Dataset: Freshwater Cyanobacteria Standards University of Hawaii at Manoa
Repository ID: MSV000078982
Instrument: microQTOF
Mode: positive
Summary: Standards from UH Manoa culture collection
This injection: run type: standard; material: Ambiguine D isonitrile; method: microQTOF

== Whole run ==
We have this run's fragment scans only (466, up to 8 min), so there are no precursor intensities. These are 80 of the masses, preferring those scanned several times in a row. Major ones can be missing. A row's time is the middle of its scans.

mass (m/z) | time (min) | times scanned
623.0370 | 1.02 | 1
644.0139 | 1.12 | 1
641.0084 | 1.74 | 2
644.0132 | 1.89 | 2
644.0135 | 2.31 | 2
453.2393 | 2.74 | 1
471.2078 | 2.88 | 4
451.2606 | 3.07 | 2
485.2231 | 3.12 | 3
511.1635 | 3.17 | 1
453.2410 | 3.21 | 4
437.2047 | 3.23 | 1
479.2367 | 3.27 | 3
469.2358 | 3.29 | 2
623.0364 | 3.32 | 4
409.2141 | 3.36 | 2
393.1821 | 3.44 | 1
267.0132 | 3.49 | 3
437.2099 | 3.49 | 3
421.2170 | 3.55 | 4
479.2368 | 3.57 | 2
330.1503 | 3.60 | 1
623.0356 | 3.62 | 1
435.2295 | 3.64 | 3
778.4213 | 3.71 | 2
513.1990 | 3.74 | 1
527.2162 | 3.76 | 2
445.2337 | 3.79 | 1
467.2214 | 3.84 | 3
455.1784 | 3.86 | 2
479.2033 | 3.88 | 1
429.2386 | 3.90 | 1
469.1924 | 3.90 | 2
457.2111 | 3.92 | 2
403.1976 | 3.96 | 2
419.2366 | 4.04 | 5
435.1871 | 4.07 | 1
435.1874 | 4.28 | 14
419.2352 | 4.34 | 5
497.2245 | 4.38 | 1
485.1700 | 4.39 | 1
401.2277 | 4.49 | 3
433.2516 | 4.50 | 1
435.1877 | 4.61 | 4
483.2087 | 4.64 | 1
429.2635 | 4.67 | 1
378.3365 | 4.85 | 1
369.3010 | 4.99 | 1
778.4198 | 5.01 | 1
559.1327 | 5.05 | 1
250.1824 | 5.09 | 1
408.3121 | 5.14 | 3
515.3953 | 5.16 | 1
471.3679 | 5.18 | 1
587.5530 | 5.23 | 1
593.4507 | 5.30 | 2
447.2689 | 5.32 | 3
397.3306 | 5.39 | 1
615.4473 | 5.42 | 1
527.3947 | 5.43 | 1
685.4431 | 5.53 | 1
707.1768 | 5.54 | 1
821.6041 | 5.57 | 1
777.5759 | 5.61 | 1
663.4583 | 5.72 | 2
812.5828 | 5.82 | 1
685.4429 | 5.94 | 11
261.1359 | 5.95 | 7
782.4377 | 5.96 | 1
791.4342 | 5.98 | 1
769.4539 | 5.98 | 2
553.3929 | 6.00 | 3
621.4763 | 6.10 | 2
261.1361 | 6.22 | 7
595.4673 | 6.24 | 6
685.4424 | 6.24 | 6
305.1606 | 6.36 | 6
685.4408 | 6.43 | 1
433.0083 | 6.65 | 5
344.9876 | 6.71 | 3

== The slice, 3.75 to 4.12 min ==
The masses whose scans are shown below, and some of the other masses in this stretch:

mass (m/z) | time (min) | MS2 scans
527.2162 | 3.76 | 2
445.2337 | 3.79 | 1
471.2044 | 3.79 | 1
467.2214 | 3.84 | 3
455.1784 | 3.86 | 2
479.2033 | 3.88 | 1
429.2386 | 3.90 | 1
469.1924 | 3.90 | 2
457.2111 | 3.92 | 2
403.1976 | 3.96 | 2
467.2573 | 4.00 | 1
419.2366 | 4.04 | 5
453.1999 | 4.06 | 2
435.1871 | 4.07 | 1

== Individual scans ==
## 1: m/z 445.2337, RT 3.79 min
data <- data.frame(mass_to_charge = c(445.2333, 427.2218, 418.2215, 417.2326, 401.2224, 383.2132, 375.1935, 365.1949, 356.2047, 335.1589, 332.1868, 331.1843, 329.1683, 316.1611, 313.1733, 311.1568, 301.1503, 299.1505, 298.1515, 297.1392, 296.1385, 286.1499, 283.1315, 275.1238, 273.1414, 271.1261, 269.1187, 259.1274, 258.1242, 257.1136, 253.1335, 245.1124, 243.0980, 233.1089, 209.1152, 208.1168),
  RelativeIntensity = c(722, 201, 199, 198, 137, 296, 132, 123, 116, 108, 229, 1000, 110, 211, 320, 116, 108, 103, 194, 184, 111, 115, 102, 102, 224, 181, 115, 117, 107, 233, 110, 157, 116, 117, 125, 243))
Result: Precursor loses H2O to 427.2218, HCN to 418.2215.

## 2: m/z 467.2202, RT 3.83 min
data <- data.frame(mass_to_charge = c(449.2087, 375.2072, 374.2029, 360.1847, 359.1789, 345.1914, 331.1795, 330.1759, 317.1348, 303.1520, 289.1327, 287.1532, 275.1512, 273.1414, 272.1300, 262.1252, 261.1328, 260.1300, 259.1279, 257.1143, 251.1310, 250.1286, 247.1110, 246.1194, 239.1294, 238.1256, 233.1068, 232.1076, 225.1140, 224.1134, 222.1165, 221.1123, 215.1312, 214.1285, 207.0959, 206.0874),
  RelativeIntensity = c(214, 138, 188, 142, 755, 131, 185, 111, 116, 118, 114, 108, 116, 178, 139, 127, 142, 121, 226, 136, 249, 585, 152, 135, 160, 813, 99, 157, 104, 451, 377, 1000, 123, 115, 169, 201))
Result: Precursor loses H2O to 449.2087, C6H12O6 to 287.1532. Candidate ion formulas, none certain: C23H35N2O6S+, score 0.16.

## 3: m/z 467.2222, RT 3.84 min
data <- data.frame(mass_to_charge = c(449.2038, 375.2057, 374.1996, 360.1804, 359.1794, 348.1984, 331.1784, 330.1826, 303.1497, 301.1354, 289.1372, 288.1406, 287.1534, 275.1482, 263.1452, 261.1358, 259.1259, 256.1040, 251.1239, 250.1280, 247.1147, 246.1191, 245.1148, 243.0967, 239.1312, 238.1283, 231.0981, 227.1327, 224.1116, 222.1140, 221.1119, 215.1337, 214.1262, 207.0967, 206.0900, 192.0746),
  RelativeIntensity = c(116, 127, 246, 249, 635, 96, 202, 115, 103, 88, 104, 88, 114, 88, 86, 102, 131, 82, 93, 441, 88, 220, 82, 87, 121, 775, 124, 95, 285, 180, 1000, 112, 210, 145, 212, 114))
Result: Candidate ion formulas, none certain: C23H35N2O6S+, score 0.09.

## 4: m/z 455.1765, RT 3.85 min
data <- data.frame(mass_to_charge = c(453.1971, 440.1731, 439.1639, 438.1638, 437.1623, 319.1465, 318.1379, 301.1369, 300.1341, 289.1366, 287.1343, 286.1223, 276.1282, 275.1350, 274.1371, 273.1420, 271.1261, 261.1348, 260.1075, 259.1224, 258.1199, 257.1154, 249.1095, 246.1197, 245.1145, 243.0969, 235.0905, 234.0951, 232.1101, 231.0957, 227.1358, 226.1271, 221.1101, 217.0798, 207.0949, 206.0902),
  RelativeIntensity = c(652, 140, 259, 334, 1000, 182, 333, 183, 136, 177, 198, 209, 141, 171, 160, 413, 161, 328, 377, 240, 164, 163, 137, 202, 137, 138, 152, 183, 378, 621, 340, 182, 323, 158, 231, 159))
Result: Precursor loses H2O to 437.1623.

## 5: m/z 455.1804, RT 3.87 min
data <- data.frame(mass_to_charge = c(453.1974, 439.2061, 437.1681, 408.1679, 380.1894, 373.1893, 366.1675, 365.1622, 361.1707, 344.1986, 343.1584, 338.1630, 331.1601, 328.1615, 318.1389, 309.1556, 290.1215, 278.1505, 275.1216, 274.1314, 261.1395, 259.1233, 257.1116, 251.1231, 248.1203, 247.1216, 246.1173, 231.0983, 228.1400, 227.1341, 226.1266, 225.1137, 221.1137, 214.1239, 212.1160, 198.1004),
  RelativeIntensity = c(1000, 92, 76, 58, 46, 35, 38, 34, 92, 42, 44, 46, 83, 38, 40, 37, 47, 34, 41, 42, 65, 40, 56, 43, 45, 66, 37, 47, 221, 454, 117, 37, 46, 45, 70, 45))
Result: Best ion formula, uncertain: C20H23N8O5+.

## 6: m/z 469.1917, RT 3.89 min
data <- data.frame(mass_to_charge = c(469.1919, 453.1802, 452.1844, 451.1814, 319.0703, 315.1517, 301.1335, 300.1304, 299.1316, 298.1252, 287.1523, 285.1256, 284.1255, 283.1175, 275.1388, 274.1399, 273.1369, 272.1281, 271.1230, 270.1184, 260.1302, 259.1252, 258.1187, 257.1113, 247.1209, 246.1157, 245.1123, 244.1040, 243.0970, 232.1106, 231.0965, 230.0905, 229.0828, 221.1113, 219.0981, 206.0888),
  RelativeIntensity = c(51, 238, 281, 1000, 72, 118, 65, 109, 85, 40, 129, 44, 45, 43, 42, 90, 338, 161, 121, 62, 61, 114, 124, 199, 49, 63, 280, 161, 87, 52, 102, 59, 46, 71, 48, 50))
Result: Precursor loses H2O to 451.1814. Candidate ion formulas, none certain: C24H29N4O4S+, score 0.17.

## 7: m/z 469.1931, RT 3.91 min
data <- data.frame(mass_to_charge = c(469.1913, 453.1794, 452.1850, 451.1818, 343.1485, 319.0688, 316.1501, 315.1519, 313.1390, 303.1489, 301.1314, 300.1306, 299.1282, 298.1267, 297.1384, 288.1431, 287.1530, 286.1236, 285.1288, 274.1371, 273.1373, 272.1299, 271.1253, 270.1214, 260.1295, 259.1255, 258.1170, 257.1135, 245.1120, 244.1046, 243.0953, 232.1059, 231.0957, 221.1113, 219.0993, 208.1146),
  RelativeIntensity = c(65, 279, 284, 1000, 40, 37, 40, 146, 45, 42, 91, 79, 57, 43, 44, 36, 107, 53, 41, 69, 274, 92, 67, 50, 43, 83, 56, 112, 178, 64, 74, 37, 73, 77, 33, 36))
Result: C26H30ClN2O4+ fits the precursor's mass; [M+H]+ of C26H29ClN2O4. Structure not assigned.
Fragment ions: 469.1913 C26H30ClN2O4+ (precursor); 451.1818 C26H28ClN2O3+ loss of H2O; 343.1485 C21H24ClO2+ loss of C5H6N2O2; 315.1519 C20H24ClO+ loss of C6H6N2O3; 299.1282 C18H19O4+ loss of C8H11ClN2; 286.1236 C20H16NO+ loss of C6H14ClNO3; 285.1288 C21H17O+ loss of C5H13ClN2O3; 274.1371 C17H21ClN+ loss of C9H9NO4; 272.1299 C16H18NO3+ loss of C10H12ClNO; 271.1253 C18H20Cl+ loss of C8H10N2O4; 260.1295 C15H18NO3+; 259.1255 C17H20Cl+; 243.0953 C16H16Cl+

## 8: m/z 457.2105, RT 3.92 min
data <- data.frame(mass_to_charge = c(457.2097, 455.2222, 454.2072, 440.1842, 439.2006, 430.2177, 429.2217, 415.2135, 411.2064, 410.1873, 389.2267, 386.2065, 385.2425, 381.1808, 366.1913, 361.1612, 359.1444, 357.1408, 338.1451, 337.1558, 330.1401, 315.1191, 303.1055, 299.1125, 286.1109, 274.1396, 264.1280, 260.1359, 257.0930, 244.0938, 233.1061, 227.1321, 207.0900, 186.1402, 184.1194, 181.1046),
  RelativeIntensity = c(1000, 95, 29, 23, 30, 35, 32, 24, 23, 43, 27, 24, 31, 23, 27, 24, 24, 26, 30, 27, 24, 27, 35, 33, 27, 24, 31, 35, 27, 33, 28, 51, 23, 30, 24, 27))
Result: Precursor loses NH3 to 440.1842, H2O to 439.2006.

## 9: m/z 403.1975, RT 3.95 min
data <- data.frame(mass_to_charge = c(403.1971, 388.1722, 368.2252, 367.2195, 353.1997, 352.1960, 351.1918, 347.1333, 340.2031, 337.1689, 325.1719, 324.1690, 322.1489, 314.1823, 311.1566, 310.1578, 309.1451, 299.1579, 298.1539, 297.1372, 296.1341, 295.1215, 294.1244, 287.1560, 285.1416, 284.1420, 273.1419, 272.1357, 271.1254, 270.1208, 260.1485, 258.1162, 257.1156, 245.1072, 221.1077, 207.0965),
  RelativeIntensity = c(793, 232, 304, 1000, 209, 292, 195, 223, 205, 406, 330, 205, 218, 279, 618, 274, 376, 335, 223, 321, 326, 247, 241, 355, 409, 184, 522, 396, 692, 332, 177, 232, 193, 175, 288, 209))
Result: Precursor loses HCl to 367.2195, C4H8 to 347.1333.

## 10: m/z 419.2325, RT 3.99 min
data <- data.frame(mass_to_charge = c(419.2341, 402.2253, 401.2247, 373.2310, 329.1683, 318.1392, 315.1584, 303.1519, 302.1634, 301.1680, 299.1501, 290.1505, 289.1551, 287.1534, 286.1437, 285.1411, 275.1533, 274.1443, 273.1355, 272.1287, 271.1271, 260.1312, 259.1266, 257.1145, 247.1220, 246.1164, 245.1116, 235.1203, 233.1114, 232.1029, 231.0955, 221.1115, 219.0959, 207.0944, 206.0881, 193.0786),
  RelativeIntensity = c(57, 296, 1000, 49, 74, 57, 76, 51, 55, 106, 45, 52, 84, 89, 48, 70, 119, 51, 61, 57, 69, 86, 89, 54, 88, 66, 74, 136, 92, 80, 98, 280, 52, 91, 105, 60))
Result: Best ion formula, uncertain: C26H31N2O3+.
Fragment ions: 419.2341 C26H31N2O3+ (precursor); 401.2247 C26H29N2O2+ loss of H2O; 301.1680 C21H21N2+ loss of C5H10O3; 289.1551 C16H21N2O3+ loss of C10H10; 287.1534 C20H19N2+ loss of C6H12O3; 286.1437 C17H20NO3+ loss of C9H11N; 275.1533 C19H19N2+ loss of C7H12O3; 274.1443 C16H20NO3+ loss of C10H11N; 272.1287 C16H18NO3+ loss of C10H13N; 247.1220 C17H15N2+ loss of C9H16O3
Chance of each structure for C26H30N2O3 [M+H]+: ambiguine J isonitrile, [C-]#[N+]C12C3OC3C(C)(C)C3=Nc4cccc5c4C3(O)C1(O)C(CCC2(C)C=C)C5(C)C: 12%; something else: 88%

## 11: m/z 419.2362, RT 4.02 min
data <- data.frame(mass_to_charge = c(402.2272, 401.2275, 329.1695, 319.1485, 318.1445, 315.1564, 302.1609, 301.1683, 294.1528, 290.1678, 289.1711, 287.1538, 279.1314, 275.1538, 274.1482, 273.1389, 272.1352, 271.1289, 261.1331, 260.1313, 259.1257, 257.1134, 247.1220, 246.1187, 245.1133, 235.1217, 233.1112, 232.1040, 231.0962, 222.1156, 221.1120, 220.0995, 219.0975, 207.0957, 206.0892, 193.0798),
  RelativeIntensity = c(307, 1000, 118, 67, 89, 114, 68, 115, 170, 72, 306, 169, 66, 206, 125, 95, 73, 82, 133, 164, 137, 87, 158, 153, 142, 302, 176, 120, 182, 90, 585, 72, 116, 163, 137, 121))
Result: Best ion formula, uncertain: C26H31N2O3+.

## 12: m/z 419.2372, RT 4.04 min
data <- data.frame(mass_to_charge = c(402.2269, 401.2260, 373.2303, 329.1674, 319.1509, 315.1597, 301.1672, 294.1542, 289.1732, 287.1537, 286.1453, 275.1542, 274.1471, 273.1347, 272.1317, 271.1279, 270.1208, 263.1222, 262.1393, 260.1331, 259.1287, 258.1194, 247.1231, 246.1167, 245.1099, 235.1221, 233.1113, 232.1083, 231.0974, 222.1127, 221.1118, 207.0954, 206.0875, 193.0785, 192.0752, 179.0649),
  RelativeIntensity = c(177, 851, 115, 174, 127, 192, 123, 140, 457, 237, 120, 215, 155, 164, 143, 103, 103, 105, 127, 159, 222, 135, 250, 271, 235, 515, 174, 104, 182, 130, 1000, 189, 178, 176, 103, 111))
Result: Best ion formula, uncertain: C26H31N2O3+.

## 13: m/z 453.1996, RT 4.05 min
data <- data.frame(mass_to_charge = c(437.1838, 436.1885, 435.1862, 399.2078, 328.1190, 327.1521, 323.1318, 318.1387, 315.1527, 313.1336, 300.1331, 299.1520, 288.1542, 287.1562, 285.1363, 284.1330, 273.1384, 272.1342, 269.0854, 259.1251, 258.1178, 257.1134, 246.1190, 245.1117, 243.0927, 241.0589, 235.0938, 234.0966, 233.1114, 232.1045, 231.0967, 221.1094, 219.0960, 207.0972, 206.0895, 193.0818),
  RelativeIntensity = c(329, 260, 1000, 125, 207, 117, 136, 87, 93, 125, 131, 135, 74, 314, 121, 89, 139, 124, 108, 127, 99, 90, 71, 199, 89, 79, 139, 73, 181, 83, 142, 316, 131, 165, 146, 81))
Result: Best ion formula, uncertain: C26H30ClN2O3+.
Fragment ions: 435.1862 C26H28ClN2O2+ loss of H2O; 399.2078 C26H27N2O2+; 327.1521 C21H24ClO+ loss of C5H6N2O2; 323.1318 C20H20ClN2+ loss of C6H10O3; 315.1527 C20H24ClO+ loss of C6H6N2O2; 269.0854 C16H14ClN2+ loss of C10H16O3; 241.0589 C13H9N2O3+; 221.1094 C14H18Cl+
Chance of each structure for C26H29ClN2O3 [M+H]+: Ambiguine D isonitrile, [C-]#[N+]C12C3OC3C(C)(C)C3=Nc4cccc5c4C3(O)C1(O)C(CC(Cl)C2(C)C=C)C5(C)C: 47%; something else: 53%

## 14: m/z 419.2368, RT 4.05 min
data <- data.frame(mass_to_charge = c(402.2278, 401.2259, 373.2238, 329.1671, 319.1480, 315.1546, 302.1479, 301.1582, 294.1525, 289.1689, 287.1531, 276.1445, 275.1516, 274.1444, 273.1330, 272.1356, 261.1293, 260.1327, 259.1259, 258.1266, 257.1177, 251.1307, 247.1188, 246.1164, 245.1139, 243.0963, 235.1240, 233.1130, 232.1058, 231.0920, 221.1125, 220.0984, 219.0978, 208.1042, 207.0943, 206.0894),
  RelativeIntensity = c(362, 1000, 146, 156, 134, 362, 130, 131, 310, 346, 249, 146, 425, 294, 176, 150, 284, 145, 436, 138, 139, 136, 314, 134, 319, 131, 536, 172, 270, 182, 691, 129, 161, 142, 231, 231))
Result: Best ion formula, uncertain: C26H31N2O3+.

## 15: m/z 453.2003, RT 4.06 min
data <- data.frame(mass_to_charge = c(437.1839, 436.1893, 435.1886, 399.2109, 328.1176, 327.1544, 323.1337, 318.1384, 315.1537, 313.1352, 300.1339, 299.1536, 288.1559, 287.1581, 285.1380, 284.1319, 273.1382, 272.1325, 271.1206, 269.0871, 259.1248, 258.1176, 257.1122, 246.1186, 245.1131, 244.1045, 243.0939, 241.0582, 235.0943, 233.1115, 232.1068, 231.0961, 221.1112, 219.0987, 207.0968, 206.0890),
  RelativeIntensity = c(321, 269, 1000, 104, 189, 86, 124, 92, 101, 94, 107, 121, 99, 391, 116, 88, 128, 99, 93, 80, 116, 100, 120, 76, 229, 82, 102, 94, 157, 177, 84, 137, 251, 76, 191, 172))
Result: Precursor loses H2O to 435.1886, C6H12O6 to 273.1382.

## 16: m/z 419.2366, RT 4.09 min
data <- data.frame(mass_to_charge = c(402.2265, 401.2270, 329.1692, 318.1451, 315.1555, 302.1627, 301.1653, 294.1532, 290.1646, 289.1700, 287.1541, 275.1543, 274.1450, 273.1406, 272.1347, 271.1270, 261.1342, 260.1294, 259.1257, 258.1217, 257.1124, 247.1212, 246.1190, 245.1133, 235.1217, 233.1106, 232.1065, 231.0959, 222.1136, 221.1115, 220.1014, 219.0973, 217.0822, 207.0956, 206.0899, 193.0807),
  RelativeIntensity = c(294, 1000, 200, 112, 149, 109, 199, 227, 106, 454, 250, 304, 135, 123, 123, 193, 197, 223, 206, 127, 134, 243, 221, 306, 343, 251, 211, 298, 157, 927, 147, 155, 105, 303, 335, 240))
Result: Best ion formula, uncertain: C26H31N2O3+. Some main peaks are unassigned, so the spectrum may be mixed.

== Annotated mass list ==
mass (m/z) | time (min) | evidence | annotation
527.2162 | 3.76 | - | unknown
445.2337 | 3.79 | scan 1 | unknown
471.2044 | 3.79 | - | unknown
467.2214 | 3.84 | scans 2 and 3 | unknown
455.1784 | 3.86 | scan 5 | tentatively C20H23N8O5+
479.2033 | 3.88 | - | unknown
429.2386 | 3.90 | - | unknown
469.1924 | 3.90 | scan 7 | probably C26H29ClN2O4 [M+H]+
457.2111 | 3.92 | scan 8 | unknown
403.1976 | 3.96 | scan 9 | unknown
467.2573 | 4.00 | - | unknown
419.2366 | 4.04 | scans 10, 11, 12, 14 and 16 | tentatively C26H31N2O3+
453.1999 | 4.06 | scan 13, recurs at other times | tentatively C26H30ClN2O3+ (perhaps background, or a peak's tail)
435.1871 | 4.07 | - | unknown